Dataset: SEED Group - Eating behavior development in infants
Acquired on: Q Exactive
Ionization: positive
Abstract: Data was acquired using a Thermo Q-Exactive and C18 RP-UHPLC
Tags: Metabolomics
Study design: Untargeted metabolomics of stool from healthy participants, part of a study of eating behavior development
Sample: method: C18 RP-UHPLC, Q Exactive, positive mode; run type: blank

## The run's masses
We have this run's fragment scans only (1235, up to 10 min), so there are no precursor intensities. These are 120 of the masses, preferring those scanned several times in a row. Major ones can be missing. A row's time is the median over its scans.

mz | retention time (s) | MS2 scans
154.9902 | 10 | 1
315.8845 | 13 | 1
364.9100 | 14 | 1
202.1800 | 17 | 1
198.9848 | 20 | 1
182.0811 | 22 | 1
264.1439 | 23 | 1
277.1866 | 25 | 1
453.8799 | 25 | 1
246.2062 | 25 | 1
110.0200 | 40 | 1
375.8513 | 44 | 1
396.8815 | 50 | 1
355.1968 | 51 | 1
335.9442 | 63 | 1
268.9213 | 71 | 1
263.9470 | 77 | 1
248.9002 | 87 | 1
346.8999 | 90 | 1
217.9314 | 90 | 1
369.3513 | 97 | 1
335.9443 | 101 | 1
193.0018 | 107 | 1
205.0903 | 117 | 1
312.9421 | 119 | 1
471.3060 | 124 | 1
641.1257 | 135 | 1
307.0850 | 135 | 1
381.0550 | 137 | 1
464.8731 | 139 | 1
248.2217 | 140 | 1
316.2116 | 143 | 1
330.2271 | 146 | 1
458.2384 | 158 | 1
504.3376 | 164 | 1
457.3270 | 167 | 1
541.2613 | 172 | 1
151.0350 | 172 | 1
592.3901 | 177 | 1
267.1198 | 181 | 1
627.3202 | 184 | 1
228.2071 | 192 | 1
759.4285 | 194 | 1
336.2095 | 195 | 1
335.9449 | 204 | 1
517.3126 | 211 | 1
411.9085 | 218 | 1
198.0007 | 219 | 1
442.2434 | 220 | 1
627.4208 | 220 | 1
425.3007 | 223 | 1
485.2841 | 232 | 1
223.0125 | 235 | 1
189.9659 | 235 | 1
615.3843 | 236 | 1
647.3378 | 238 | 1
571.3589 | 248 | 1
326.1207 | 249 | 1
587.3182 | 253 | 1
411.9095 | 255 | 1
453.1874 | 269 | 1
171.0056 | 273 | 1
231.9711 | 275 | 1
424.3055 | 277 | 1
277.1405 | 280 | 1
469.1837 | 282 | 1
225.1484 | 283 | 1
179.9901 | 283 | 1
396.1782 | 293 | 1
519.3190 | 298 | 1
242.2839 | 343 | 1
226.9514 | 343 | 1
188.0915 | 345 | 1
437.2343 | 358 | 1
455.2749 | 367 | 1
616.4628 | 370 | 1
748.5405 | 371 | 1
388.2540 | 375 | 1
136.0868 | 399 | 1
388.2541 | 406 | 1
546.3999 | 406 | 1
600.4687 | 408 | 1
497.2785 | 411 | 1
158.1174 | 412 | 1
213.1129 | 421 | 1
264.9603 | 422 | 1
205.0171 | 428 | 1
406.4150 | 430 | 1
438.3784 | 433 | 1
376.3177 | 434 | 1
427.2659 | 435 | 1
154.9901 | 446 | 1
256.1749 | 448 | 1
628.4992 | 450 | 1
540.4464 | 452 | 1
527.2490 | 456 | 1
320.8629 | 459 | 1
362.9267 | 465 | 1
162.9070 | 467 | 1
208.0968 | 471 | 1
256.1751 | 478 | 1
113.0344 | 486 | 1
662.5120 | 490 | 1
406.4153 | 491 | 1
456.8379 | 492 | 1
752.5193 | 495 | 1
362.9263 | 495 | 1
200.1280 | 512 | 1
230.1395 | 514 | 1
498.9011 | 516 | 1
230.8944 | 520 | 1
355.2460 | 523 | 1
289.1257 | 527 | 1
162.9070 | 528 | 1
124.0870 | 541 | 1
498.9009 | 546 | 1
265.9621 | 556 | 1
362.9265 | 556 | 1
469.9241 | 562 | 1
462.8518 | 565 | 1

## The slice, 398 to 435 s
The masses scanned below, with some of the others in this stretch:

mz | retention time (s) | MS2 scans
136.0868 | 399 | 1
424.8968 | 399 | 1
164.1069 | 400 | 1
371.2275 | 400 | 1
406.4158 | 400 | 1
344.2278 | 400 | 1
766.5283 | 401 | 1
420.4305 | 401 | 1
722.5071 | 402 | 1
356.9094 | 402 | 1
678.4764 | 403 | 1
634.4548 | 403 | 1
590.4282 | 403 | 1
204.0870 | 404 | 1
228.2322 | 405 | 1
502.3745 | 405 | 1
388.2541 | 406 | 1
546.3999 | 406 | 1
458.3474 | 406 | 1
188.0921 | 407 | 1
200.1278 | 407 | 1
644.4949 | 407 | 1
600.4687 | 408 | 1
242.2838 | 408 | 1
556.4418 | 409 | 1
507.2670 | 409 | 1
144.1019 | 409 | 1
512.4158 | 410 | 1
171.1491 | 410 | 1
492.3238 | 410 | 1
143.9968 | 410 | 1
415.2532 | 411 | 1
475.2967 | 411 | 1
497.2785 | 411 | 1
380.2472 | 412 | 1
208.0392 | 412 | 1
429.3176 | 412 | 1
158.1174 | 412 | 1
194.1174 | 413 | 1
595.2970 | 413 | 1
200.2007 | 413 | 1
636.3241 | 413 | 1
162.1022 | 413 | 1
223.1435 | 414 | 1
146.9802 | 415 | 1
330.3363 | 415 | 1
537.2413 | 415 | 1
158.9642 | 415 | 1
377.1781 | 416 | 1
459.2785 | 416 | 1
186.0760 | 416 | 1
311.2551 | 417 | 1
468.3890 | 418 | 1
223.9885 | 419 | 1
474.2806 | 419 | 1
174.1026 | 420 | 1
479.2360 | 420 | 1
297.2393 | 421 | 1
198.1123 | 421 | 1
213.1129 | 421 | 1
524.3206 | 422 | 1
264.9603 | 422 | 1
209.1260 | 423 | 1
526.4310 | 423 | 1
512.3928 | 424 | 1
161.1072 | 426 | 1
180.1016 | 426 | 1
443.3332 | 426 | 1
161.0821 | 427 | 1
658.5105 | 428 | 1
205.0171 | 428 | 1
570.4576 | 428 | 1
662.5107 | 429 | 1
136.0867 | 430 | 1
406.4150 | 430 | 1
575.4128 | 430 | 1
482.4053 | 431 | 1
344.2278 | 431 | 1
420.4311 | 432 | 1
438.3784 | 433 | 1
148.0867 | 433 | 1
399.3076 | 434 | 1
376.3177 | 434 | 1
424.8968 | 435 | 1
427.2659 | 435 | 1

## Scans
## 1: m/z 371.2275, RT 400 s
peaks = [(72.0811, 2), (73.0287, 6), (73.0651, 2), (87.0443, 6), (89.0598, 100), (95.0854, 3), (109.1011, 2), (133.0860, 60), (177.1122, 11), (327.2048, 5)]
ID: Best structure, with high confidence: Octaethylene glycol, OCCOCCOCCOCCOCCOCCOCCOCCO (C16H34O9, [M+H]+).
Possible structures for C16H34O9 [M+H]+ (probability):
  Octaethylene glycol, OCCOCCOCCOCCOCCOCCOCCOCCO: 0.91
  not listed: 0.09
Annotated peaks:
  73.0287 C3H5O2+
  87.0443 C4H7O2+
  89.0598 C4H9O2+ (*CCOCCO)
  133.0860 C6H13O3+ (*CCOCCOCCO)
  177.1122 C8H17O4+ (*CCOCCOCCOCCO)

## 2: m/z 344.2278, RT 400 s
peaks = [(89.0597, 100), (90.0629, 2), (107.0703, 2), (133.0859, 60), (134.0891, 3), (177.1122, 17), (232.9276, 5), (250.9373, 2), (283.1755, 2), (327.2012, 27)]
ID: Best structure, with high confidence: heptaethylene glycol, OCCOCCOCCOCCOCCOCCOCCO (C14H30O8, [M+NH4]+).
Possible structures for C14H30O8 [M+NH4]+ (probability):
  heptaethylene glycol, OCCOCCOCCOCCOCCOCCOCCO: 0.96
  not listed: 0.04
Annotated peaks:
  89.0597 C4H9O2+ (*CCOCCO)
  133.0859 C6H13O3+ (*CCOCCOCCO)
  177.1122 C8H17O4+ (*CCOCCOCCOCCO)
  327.2012 C14H31O8+ (loss of NH3)

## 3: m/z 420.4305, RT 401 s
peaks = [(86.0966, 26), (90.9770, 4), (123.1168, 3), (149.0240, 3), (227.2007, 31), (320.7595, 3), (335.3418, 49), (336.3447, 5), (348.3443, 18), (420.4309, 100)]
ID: Ion formula probably C27H54N3+.
Annotated peaks:
  86.0966 C5H12N+
  123.1168 C9H15+
  335.3418 C22H43N2+ (loss of C5H11N)
  420.4309 C27H54N3+ precursor

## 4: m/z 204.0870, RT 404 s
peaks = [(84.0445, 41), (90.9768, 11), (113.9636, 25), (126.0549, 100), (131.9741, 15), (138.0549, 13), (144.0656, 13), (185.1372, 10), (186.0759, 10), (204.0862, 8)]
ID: Composition C8H14NO5+; not identified further.
Annotated peaks:
  84.0445 C4H6NO+
  126.0549 C6H8NO2+ (loss of C2H6O3)
  138.0549 C7H8NO2+
  144.0656 C6H10NO3+ (loss of C2H4O2)
  186.0759 C8H12NO4+ (loss of H2O)
  204.0862 C8H14NO5+ precursor

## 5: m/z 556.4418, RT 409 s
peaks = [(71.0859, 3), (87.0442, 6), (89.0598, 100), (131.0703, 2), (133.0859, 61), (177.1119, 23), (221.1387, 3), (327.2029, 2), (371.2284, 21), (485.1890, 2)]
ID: [M+NH4]+ of C28H58O9; probably Octaethylene glycol monododecyl ether, CCCCCCCCCCCCOCCOCCOCCOCCOCCOCCOCCOCCO or a near isomer.
Annotated peaks:
  87.0442 C4H7O2+
  89.0598 C4H9O2+
  133.0859 C6H13O3+
  177.1119 C8H17O4+
  371.2284 C16H35O9+

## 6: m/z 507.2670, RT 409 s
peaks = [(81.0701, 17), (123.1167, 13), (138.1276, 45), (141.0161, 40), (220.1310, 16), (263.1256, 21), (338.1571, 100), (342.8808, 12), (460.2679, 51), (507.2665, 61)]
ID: Fragments with one fitting formula: 138.1276 C9H16N+, 123.1167 C9H15+, 81.0701 C6H9+. Formula candidates: C24H40N2NaO8+ 0.20.

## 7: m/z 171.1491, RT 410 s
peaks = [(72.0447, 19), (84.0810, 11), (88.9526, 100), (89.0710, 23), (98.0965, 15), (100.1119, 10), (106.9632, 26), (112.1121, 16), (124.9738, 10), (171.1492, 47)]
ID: Ion formula probably C9H19N2O+.

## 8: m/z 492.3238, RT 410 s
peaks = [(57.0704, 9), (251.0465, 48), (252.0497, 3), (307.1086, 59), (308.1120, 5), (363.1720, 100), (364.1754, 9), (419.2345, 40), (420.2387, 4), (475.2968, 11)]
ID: [M+NH4]+ of C28H43O4P; best candidate, uncertain: bis(2,4-ditert-butylphenyl) hydrogen phosphate, CC(C)(C)c1ccc(OP(=O)(O)Oc2ccc(C(C)(C)C)cc2C(C)(C)C)c(C(C)(C)C)c1.
Possible structures for C28H43O4P [M+NH4]+ (probability):
  bis(2,4-ditert-butylphenyl) hydrogen phosphate, CC(C)(C)c1ccc(OP(=O)(O)Oc2ccc(C(C)(C)C)cc2C(C)(C)C)c(C(C)(C)C)c1: 0.64
  bis(2,6-ditert-butylphenyl) hydrogen phosphate, CC(C)(C)c1cccc(C(C)(C)C)c1OP(=O)(O)Oc1c(C(C)(C)C)cccc1C(C)(C)C: 0.04
  bis(3,5-ditert-butylphenyl) hydrogen phosphate, CC(C)(C)c1cc(OP(=O)(O)Oc2cc(C(C)(C)C)cc(C(C)(C)C)c2)cc(C(C)(C)C)c1: 0.03
  not listed: 0.29
Annotated peaks:
  57.0704 C4H9+
  251.0465 C12H12O4P+
  307.1086 C16H20O4P+
  363.1720 C20H28O4P+
  419.2345 C24H36O4P+ (loss of C4H11N)
  475.2968 C28H44O4P+ (loss of NH3)

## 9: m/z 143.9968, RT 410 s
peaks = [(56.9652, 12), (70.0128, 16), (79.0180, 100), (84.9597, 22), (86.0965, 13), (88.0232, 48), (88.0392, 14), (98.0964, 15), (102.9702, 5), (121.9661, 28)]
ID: Reads as inorganic or metal-containing ion. This scan alone may not settle the call.

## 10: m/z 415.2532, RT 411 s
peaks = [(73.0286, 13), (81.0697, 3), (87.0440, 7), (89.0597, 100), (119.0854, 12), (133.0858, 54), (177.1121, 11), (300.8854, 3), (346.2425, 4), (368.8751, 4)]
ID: [M+H]+ of C18H38O10; best candidate, uncertain: Nonaethylene glycol, OCCOCCOCCOCCOCCOCCOCCOCCOCCO. Likely class: Organooxygen compounds.
Possible structures for C18H38O10 [M+H]+ (probability):
  Nonaethylene glycol, OCCOCCOCCOCCOCCOCCOCCOCCOCCO: 0.59
  not listed: 0.41
Annotated peaks:
  73.0286 C3H5O2+
  87.0440 C4H7O2+
  89.0597 C4H9O2+
  119.0854 C9H11+
  133.0858 C6H13O3+
  177.1121 C8H17O4+

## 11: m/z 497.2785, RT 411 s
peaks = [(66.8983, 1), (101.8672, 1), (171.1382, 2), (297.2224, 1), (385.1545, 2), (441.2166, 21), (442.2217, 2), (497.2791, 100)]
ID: Appears at about the same time as scan 8, and the two masses fit one molecule, C28H43O4P, as [M+NH4]+ there and [M+Na]+ here. [M+Na]+ of C28H43O4P; best candidate, uncertain: bis(2,4-ditert-butylphenyl) hydrogen phosphate, CC(C)(C)c1ccc(OP(=O)(O)Oc2ccc(C(C)(C)C)cc2C(C)(C)C)c(C(C)(C)C)c1. Another ion of the same compound would help confirm this.
Annotated peaks:
  385.1545 C20H27NaO4P+
  441.2166 C24H35NaO4P+ (loss of C4H8)
  497.2791 C28H43NaO4P+ precursor

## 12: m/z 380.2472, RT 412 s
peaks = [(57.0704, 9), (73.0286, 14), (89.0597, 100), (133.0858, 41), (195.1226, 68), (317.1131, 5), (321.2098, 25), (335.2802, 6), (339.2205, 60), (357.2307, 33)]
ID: Fragments with one fitting formula: 133.0858 C6H13O3+, 89.0597 C4H9O2+, 73.0286 C3H5O2+, 57.0704 C4H9+. Formula candidates: C18H38NO5S+ 0.12.

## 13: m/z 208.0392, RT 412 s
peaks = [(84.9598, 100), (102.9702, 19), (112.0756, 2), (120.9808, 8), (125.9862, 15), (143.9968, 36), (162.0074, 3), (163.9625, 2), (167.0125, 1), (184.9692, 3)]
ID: Reads as calcium adduct ion (CaC7H10N3O2+).

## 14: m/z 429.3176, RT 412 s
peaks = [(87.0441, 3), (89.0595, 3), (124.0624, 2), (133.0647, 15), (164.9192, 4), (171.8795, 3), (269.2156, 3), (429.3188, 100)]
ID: Tentatively Laureth-5, CCCCCCCCCCCCOCCOCCOCCOCCOCCO or a related isomer (C22H46O6, [M+Na]+). Another ion of the same compound would help confirm this.
Annotated peaks:
  87.0441 C4H7O2+
  133.0647 C9H9O+
  429.3188 C22H46NaO6+ precursor

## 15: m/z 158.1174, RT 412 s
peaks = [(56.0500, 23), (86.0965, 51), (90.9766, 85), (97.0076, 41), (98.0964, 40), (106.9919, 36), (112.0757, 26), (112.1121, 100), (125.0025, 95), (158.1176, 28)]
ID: C8H16NO2+; most likely C8H15NO2 as [M+H]+. No structure assigned.
Annotated peaks:
  56.0500 C3H6N+
  86.0965 C5H12N+ (loss of C3H4O2)
  98.0964 C6H12N+ (loss of C2H4O2)
  112.0757 C6H10NO+ (loss of C2H6O)
  112.1121 C7H14N+ (loss of CH2O2)
  158.1176 C8H16NO2+ precursor

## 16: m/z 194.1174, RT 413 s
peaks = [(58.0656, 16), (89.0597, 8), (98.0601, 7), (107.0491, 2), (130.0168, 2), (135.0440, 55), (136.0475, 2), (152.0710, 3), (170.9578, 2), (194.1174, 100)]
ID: Composition C11H16NO2+; not identified further.
Possible structures for C11H16NO2 [M]+ (probability):
  C[N+](C)(C)CC(=O)c1ccc(O)cc1 (in silico): 0.06
  (4-carboxyphenyl)methyl-trimethylazanium, C[N+](C)(C)Cc1ccc(C(=O)O)cc1: 0.04
  not listed: 0.90
Annotated peaks:
  58.0656 C3H8N+
  98.0601 C5H8NO+ (loss of C6H8O)
  107.0491 C7H7O+ (loss of C4H9NO)
  135.0440 C8H7O2+ (loss of C3H9N)
  152.0710 C8H10NO2+ (loss of C3H6)
  194.1174 C11H16NO2+ precursor

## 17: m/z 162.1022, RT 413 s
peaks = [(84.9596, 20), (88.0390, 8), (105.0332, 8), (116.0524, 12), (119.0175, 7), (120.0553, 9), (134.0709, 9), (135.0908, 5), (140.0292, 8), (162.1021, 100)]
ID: Ion formula probably C9H12N3+. This spectrum alone may not be enough to confirm it.

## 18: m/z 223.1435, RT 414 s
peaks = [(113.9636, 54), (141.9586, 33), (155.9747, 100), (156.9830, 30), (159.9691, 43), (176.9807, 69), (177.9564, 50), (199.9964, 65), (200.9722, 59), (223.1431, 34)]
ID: Unknown.

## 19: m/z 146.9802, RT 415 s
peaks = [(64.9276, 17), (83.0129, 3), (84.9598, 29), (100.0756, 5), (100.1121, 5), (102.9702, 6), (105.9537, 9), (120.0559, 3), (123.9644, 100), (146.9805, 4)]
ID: Reads as inorganic or metal-containing ion.

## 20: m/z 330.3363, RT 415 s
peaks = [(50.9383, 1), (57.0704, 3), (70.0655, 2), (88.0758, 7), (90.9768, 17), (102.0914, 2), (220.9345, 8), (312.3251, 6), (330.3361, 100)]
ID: Composition C20H44NO2+; not identified further.

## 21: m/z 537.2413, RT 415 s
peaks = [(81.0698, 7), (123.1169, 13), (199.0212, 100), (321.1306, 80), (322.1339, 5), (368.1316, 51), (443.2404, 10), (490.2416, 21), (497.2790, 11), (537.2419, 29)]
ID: Fragments with one fitting formula: 123.1169 C9H15+, 81.0698 C6H9+.

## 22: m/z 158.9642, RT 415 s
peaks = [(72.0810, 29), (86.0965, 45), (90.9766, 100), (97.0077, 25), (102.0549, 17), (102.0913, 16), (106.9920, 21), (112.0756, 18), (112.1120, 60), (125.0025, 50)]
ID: No confident match or formula.

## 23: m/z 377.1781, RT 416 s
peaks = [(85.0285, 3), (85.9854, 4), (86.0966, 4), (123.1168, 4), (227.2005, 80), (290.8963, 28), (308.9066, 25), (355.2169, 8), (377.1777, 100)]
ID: Ion formula probably C15H30NaO9+. Another ion of the same compound would help confirm this.
Annotated peaks:
  85.0285 C4H5O2+
  123.1168 C9H15+
  377.1777 C15H30NaO9+ precursor

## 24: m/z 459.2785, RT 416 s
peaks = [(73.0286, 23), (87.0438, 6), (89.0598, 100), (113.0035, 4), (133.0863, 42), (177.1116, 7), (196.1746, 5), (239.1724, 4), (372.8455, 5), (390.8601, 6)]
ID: Best structure, with high confidence: decaethylene glycol, OCCOCCOCCOCCOCCOCCOCCOCCOCCOCCO (C20H42O11, [M+H]+). Likely class: Organooxygen compounds.
Possible structures for C20H42O11 [M+H]+ (probability):
  decaethylene glycol, OCCOCCOCCOCCOCCOCCOCCOCCOCCOCCO: 0.91
  not listed: 0.09
Annotated peaks:
  73.0286 C3H5O2+
  87.0438 C4H7O2+
  89.0598 C4H9O2+ (*CCOCCO)
  133.0863 C6H13O3+ (*CCOCCOCCO)
  177.1116 C8H17O4+ (*CCOCCOCCOCCO)

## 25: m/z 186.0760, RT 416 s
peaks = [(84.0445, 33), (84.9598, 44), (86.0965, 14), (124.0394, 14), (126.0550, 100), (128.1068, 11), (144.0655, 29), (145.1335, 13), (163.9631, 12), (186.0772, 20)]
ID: Composition C8H12NO4+; not identified further.
Possible structures for C8H13NO5 [M+H-H2O]+ (probability):
  CC(=O)NC1C2OCC(O2)C(O)C1O: 0.16
  not listed: 0.84
Annotated peaks:
  84.0445 C4H6NO+
  86.0965 C5H12N+ (loss of C3O4)
  124.0394 C6H6NO2+ (loss of C2H6O2)
  126.0550 C6H8NO2+ (loss of C2H4O2)
  144.0655 C6H10NO3+ (loss of C2H2O)
  186.0772 C8H12NO4+ precursor

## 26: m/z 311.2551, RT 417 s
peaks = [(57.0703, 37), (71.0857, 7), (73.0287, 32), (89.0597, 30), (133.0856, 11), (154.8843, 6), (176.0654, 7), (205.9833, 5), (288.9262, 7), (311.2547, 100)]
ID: Ion formula probably C17H36NaO3+.
Annotated peaks:
  57.0703 C4H9+
  71.0857 C5H11+
  73.0287 C3H5O2+
  311.2547 C17H36NaO3+ precursor

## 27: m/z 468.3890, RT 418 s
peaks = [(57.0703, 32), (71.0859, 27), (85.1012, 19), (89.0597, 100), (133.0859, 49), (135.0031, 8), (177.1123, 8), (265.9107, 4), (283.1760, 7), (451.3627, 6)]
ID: Tentatively Hexaethylene glycol monododecyl ether, CCCCCCCCCCCCOCCOCCOCCOCCOCCOCCO or a related isomer (C24H50O7, [M+NH4]+).
Annotated peaks:
  57.0703 C4H9+
  71.0859 C5H11+
  85.1012 C6H13+
  283.1760 C12H27O7+
  451.3627 C24H51O7+ (loss of NH3)

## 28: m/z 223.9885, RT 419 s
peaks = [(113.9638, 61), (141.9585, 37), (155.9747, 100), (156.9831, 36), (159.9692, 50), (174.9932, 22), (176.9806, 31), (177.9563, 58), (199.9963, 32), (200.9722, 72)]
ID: Reads as inorganic or metal-containing ion.

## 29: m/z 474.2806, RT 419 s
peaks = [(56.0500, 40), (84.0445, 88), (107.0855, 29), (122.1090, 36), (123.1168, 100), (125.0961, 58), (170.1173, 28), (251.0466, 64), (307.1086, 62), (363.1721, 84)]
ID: C22H40N3O8+; most likely C22H36N2O8 as [M+NH4]+. No structure assigned. Another ion of the same compound would help confirm this.
Annotated peaks:
  56.0500 C3H6N+
  84.0445 C4H6NO+
  107.0855 C8H11+
  123.1168 C9H15+
  125.0961 C8H13O+
  170.1173 C9H16NO2+

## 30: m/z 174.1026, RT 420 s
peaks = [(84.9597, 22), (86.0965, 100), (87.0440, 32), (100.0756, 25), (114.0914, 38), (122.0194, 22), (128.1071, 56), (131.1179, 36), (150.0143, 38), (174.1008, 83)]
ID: Fragments with one fitting formula: 86.0965 C5H12N+.

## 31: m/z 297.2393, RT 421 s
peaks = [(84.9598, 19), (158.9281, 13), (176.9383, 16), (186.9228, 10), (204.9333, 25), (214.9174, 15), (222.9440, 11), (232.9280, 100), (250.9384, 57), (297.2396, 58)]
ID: Reads as inorganic or metal-containing ion.

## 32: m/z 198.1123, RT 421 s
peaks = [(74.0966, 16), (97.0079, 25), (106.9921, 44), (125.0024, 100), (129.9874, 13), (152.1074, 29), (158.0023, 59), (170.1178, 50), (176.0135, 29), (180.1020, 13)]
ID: Losses from the precursor: H2O to 180.1020, CO to 170.1178, CH2O2 to 152.1074. Fragments with one fitting formula: 170.1178 C9H16NO2+, 152.1074 C9H14NO+, 74.0966 C4H12N+.

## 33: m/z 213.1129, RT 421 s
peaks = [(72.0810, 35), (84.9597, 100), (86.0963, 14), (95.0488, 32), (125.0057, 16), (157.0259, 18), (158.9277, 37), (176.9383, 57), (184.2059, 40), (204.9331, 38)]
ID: Fragments with one fitting formula: 95.0488 C6H7O+, 72.0810 C4H10N+.

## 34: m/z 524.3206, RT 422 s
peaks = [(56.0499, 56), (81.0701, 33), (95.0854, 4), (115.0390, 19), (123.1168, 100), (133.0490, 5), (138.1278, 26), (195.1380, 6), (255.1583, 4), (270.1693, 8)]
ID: Ion formula probably C28H46NO8+.
Annotated peaks:
  56.0499 C3H6N+
  81.0701 C6H9+
  95.0854 C7H11+
  115.0390 C5H7O3+
  123.1168 C9H15+
  133.0490 C5H9O4+
  138.1278 C9H16N+
  195.1380 C12H19O2+
  270.1693 C14H24NO4+

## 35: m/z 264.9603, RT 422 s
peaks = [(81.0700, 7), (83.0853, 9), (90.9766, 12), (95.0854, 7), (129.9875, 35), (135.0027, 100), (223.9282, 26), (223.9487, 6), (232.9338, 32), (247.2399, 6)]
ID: Losses from the precursor: CH4O to 232.9338.

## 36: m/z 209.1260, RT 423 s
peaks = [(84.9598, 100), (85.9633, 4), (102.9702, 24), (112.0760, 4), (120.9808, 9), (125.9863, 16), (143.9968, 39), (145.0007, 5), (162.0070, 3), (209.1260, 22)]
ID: Composition C9H18N2NaO2+; not identified further. Another ion of the same compound would help confirm this. Some main peaks are unassigned, so the spectrum may be mixed.

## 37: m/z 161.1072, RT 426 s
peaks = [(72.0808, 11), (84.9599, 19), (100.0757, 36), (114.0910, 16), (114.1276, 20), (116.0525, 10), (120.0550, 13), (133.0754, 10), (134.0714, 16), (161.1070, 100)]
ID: Ion formula probably C10H13N2+. This spectrum alone may not be enough to confirm it.

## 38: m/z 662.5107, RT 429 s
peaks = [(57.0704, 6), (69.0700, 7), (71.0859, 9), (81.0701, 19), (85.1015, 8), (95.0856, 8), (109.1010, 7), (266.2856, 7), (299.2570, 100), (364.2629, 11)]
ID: Composition C36H73NO7P+; not identified further.

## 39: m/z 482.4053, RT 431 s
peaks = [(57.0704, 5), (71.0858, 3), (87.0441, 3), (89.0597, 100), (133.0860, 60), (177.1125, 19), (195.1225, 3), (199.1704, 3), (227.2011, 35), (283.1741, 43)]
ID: C25H56NO7+; most likely C25H52O7 as [M+NH4]+. No structure assigned.
Annotated peaks:
  57.0704 C4H9+
  227.2011 C14H27O2+

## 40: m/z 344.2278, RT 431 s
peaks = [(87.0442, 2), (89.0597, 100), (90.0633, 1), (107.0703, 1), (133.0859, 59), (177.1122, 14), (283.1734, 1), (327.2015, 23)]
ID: Best structure, with high confidence: heptaethylene glycol, OCCOCCOCCOCCOCCOCCOCCO (C14H30O8, [M+NH4]+). Likely class: Organooxygen compounds.
Possible structures for C14H30O8 [M+NH4]+ (probability):
  heptaethylene glycol, OCCOCCOCCOCCOCCOCCOCCO: 0.96
  not listed: 0.04
Annotated peaks:
  89.0597 C4H9O2+ (*CCOCCO)
  133.0859 C6H13O3+ (*CCOCCOCCO)
  177.1122 C8H17O4+ (*CCOCCOCCOCCO)
  327.2015 C14H31O8+ (loss of NH3)

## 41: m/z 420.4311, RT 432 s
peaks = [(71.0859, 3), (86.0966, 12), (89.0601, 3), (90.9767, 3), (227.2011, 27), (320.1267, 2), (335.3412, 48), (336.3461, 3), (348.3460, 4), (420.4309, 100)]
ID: Ion formula probably C27H54N3+.
Annotated peaks:
  71.0859 C5H11+
  86.0966 C5H12N+
  335.3412 C22H43N2+ (loss of C5H11N)
  420.4309 C27H54N3+ precursor

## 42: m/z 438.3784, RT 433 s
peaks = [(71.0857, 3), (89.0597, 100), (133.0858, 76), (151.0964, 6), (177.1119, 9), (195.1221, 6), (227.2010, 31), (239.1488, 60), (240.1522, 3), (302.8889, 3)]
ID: C23H52NO6+; most likely C23H48O6 as [M+NH4]+. No structure assigned.
Annotated peaks:
  151.0964 C6H15O4+
  195.1221 C8H19O5+
  227.2010 C14H27O2+
  239.1488 C10H23O6+

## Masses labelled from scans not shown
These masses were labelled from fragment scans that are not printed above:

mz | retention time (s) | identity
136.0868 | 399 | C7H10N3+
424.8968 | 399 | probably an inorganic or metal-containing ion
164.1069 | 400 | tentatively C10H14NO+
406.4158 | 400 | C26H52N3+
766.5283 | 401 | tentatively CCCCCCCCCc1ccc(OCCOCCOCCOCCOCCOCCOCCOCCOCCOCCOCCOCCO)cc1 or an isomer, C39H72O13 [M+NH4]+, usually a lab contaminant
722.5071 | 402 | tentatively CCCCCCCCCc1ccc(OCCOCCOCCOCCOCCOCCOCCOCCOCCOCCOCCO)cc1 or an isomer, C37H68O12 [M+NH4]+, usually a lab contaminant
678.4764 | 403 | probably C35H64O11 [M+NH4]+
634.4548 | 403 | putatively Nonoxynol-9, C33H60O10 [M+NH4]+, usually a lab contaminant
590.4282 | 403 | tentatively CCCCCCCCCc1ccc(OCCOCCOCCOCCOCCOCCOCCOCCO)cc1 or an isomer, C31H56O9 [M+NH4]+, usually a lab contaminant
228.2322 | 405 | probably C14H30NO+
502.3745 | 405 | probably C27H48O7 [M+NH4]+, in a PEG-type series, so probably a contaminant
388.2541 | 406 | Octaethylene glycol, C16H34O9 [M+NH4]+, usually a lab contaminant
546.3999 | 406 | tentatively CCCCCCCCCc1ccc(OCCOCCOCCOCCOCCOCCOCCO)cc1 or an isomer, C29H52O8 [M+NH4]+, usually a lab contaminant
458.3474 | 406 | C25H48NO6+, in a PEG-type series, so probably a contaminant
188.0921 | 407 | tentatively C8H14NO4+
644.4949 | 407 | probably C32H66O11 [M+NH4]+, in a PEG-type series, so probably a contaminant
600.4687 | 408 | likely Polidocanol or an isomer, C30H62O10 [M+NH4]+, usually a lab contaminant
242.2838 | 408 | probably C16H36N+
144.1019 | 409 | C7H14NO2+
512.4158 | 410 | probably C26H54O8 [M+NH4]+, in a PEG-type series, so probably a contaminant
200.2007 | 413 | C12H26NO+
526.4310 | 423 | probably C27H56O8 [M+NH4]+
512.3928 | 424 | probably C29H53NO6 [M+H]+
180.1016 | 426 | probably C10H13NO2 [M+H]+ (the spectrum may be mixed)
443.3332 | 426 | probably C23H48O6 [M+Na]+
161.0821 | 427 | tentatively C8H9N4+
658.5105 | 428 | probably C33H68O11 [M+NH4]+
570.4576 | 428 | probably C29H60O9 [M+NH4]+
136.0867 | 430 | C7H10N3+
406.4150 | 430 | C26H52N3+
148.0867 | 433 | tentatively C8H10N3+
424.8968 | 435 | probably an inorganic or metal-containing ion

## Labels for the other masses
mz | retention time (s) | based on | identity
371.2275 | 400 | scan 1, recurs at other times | Octaethylene glycol, C16H34O9 [M+H]+, usually a lab contaminant (perhaps background, or a peak's tail)
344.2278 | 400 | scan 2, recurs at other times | heptaethylene glycol, C14H30O8 [M+NH4]+, usually a lab contaminant (perhaps background, or a peak's tail)
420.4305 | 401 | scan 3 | tentatively C27H54N3+
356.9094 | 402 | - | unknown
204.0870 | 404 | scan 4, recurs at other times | C8H14NO5+ (perhaps background, or a peak's tail)
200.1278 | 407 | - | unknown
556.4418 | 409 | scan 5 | likely Octaethylene glycol monododecyl ether or an isomer, C28H58O9 [M+NH4]+, usually a lab contaminant
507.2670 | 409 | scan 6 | unknown
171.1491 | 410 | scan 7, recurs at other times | tentatively C9H19N2O+ (perhaps background, or a peak's tail)
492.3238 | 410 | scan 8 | tentatively bis(2,4-ditert-butylphenyl) hydrogen phosphate, C28H43O4P [M+NH4]+, usually a lab contaminant
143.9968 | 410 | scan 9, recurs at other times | probably an inorganic or metal-containing ion (perhaps background, or a peak's tail)
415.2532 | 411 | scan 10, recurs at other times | tentatively Nonaethylene glycol, C18H38O10 [M+H]+, usually a lab contaminant (perhaps background, or a peak's tail)
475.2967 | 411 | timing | probably [M+H]+ of the molecule that gives 492.3238 (C28H43O4P), usually a lab contaminant
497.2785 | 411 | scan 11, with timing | probably [M+Na]+ of the molecule that gives 492.3238 (C28H43O4P), usually a lab contaminant
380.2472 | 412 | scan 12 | unknown
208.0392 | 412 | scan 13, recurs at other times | probably a calcium adduct ion (perhaps background, or a peak's tail)
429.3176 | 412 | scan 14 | tentatively Laureth-5 or an isomer, C22H46O6 [M+Na]+, usually a lab contaminant
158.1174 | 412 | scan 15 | probably C8H15NO2 [M+H]+
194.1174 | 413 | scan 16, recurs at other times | C11H16NO2+ (perhaps background, or a peak's tail)
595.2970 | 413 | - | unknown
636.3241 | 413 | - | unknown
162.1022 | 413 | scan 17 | tentatively C9H12N3+
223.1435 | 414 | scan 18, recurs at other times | unknown (perhaps background, or a peak's tail)
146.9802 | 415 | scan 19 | probably an inorganic or metal-containing ion
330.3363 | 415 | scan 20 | probably C20H44NO2+
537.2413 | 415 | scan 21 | unknown
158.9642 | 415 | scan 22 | unknown
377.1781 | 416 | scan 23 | tentatively C15H30NaO9+
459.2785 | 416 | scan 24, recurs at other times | decaethylene glycol, C20H42O11 [M+H]+, usually a lab contaminant (perhaps background, or a peak's tail)
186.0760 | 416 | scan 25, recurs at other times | C8H12NO4+ (perhaps background, or a peak's tail)
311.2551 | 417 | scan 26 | tentatively C17H36NaO3+
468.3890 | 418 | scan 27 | tentatively Hexaethylene glycol monododecyl ether or an isomer, C24H50O7 [M+NH4]+, usually a lab contaminant
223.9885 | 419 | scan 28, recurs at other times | probably an inorganic or metal-containing ion (perhaps background, or a peak's tail)
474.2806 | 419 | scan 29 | probably C22H36N2O8 [M+NH4]+
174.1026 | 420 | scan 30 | unknown
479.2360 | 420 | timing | probably [M+Na]+ of the molecule that gives 474.2806 (C22H36N2O8)
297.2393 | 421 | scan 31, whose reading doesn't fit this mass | unknown
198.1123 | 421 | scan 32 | unknown
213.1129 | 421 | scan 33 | unknown
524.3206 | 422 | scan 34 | tentatively C28H46NO8+
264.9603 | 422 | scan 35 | unknown
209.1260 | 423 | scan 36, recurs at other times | probably C9H18N2NaO2+ (the spectrum may be mixed) (perhaps background, or a peak's tail)
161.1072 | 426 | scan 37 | tentatively C10H13N2+
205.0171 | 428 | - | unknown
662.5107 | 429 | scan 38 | probably C36H73NO7P+
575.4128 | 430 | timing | probably [M+Na]+ of the molecule that gives 570.4576 (C29H60O9)
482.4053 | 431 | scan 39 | probably C25H52O7 [M+NH4]+
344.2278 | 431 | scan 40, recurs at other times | heptaethylene glycol, C14H30O8 [M+NH4]+, usually a lab contaminant (perhaps background, or a peak's tail)
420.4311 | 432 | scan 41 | tentatively C27H54N3+
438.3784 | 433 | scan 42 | probably C23H48O6 [M+NH4]+
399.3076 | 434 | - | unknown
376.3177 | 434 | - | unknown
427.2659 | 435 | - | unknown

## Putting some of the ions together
- At 410 s, 3 masses probably come from one molecule, tentatively bis(2,4-ditert-butylphenyl) hydrogen phosphate (C28H43O4P), usually a lab contaminant: 492.3238 [M+NH4]+, 475.2967 [M+H]+ and 497.2785 [M+Na]+.
- At 419 s, 2 masses probably come from one molecule, C22H36N2O8: 474.2806 [M+NH4]+ and 479.2360 [M+Na]+.
- At 428 s, 2 masses probably come from one molecule, C29H60O9: 570.4576 [M+NH4]+ and 575.4128 [M+Na]+.